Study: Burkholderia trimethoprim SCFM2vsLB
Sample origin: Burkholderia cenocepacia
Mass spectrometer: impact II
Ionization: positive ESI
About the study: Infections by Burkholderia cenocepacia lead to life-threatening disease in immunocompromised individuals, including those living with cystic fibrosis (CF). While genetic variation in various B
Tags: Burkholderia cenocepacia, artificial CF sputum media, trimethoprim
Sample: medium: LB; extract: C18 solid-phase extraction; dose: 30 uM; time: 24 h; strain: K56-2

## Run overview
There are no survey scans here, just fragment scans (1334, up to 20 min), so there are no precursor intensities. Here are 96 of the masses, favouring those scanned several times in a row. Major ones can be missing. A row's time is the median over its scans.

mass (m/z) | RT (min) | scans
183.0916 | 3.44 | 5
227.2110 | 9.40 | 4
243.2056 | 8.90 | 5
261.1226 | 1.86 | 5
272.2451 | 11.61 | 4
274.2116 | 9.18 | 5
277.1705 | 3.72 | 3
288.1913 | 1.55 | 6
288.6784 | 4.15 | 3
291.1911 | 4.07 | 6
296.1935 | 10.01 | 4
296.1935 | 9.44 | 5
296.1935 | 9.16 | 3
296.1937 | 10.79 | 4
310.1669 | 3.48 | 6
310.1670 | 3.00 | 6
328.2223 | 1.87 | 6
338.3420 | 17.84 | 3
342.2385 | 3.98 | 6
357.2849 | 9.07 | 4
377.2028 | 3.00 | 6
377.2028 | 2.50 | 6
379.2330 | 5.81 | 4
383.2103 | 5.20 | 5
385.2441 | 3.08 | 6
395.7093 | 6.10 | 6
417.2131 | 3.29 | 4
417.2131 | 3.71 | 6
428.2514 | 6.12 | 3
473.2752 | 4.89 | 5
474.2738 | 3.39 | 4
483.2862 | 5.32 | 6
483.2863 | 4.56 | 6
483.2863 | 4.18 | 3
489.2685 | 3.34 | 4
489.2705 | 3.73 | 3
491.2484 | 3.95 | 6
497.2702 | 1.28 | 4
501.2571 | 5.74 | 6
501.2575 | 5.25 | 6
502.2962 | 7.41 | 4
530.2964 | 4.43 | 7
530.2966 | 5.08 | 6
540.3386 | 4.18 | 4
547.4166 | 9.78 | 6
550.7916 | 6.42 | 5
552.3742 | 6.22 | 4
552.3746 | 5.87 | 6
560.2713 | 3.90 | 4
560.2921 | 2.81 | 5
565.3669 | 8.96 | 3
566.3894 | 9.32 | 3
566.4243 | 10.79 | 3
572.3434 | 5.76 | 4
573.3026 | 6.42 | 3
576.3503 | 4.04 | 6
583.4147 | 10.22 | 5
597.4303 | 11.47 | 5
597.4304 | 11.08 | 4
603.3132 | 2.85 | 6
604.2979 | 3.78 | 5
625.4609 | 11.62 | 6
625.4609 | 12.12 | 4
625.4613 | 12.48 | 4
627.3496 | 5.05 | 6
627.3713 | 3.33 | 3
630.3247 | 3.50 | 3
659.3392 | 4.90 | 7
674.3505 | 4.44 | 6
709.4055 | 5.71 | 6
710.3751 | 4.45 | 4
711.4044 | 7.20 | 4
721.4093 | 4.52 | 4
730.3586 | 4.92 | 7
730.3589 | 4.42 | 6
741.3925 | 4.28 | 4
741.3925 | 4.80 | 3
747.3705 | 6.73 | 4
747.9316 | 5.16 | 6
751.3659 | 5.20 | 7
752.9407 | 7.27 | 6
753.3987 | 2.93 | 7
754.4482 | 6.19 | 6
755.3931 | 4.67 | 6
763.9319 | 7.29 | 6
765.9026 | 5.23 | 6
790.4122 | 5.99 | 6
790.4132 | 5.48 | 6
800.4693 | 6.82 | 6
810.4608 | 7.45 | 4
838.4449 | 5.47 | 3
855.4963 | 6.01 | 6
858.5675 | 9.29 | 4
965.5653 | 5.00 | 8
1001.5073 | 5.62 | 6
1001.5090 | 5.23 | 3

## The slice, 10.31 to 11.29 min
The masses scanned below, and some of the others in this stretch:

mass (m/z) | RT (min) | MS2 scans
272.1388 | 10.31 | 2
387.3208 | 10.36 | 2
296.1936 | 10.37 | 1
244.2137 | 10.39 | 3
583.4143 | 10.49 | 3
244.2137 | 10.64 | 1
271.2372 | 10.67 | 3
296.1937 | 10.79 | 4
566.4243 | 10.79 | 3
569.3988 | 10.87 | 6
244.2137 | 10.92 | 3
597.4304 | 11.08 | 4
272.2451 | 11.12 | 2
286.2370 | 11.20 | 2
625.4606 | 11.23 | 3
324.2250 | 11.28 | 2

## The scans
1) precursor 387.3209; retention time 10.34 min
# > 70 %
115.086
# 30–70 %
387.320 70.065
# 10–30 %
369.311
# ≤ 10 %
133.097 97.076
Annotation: [M+H]+ of C21H42N2O4; a weak lead is 3-hydroxyhexadecanoyl ornithine, CCCCCCCCCCCCCC(O)CC(=O)NC(CCCN)C(=O)O or something close to it.
Fragment ions: 387.320 C21H43N2O4+ (precursor) | 369.311 C21H41N2O3+ loss of H2O | 133.097 C5H13N2O2+ | 115.086 C5H11N2O+ | 97.076 C5H9N2+ | 70.065 C4H8N+

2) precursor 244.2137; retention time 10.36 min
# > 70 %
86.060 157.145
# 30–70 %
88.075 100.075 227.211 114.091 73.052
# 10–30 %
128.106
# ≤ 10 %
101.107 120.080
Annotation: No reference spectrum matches. No formula scored well. Fragments with one fitting formula: 101.107 C5H13N2+.

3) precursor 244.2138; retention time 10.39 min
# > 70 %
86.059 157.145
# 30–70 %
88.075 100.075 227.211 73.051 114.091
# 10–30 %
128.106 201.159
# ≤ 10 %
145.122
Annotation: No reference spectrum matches. No formula scored well.

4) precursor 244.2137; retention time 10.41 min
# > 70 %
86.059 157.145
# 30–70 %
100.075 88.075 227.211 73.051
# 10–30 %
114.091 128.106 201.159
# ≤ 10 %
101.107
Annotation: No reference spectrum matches. No formula scored well. Fragments with one fitting formula: 101.107 C5H13N2+.

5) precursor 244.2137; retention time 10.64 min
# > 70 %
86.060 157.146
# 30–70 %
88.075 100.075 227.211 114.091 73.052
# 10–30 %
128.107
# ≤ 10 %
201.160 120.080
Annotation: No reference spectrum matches. No formula scored well.

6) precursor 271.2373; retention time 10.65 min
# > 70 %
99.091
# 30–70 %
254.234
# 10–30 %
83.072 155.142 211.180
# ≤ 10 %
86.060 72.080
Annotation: Likely formula C15H30N2O2 ([M+H]+, ion C15H31N2O2+). This scan alone may not settle the call.
Fragment ions: 211.180 C12H23N2O+ loss of C3H8O | 155.142 C10H19O+ loss of C5H12N2O | 99.091 C5H11N2+ loss of C10H20O2 | 86.060 C4H8NO+ loss of C11H23NO | 72.080 C4H10N+ loss of C11H21NO2

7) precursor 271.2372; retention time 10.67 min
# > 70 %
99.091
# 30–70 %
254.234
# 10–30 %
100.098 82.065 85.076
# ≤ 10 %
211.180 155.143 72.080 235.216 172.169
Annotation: Likely formula C15H30N2O2 ([M+H]+, ion C15H31N2O2+).
Fragment ions: 235.216 C15H27N2+ loss of 2 H2O | 211.180 C12H23N2O+ loss of C3H8O | 172.169 C10H22NO+ loss of C5H9NO | 155.143 C10H19O+ loss of C5H12N2O | 99.091 C5H11N2+ loss of C10H20O2 | 85.076 C4H9N2+ loss of C11H22O2 | 82.065 C5H8N+ loss of C10H23NO2 | 72.080 C4H10N+ loss of C11H21NO2

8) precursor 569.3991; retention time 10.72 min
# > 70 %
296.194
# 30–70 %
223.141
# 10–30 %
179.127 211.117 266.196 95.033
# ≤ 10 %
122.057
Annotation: Tentative composition C26H54N6NaO6+.
Fragment ions: 266.196 C12H28NO5+ | 223.141 C10H20N2NaO2+ | 122.057 C5H9NNaO+

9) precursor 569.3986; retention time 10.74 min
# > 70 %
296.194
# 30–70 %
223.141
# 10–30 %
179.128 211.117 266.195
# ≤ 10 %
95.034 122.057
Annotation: Tentative composition C26H54N6NaO6+.
Fragment ions: 223.141 C10H20N2NaO2+ | 179.128 C8H19O4+ | 122.057 C5H9NNaO+

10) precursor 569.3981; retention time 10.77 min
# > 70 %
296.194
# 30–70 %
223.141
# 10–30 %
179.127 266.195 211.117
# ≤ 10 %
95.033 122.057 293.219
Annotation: Tentative composition C26H54N6NaO6+.
Fragment ions: 223.141 C10H20N2NaO2+ | 122.057 C5H9NNaO+

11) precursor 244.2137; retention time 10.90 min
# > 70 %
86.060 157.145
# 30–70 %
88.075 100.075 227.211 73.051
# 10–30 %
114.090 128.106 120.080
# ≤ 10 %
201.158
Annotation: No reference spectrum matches. No formula scored well.

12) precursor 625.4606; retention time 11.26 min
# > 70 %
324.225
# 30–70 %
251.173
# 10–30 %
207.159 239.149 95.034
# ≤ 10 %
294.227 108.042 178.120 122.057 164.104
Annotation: Tentative composition C30H62N6NaO6+.
Fragment ions: 324.225 C15H31N3NaO3+ | 251.173 C12H24N2NaO2+ | 239.149 C10H23O6+ | 207.159 C10H23O4+ | 108.042 C4H7NNaO+ | 95.034 C2H7O4+

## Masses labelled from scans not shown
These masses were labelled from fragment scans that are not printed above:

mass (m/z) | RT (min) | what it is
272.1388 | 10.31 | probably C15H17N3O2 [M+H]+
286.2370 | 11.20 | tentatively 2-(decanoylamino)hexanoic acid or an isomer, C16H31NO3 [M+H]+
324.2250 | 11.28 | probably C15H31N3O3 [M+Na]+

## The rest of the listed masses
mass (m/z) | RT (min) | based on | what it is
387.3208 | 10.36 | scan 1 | tentatively 3-hydroxyhexadecanoyl ornithine or an isomer, C21H42N2O4 [M+H]+
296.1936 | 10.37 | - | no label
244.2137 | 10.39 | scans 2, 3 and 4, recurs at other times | no label (perhaps background, or a peak's tail)
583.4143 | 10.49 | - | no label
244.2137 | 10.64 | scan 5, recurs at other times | no label (perhaps background, or a peak's tail)
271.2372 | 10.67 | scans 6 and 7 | probably C15H30N2O2 [M+H]+
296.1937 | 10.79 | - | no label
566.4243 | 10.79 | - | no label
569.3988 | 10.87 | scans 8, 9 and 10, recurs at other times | tentatively C26H54N6NaO6+ (perhaps background, or a peak's tail)
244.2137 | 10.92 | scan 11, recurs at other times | no label (perhaps background, or a peak's tail)
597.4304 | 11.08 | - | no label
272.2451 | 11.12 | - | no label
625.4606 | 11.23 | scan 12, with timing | probably [2M+Na]+ of the molecule that gives 324.2250 (C15H31N3O3)

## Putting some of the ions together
- At 11.28 min, 2 masses probably come from one molecule, C15H31N3O3: 324.2250 [M+Na]+ and 625.4606 [2M+Na]+.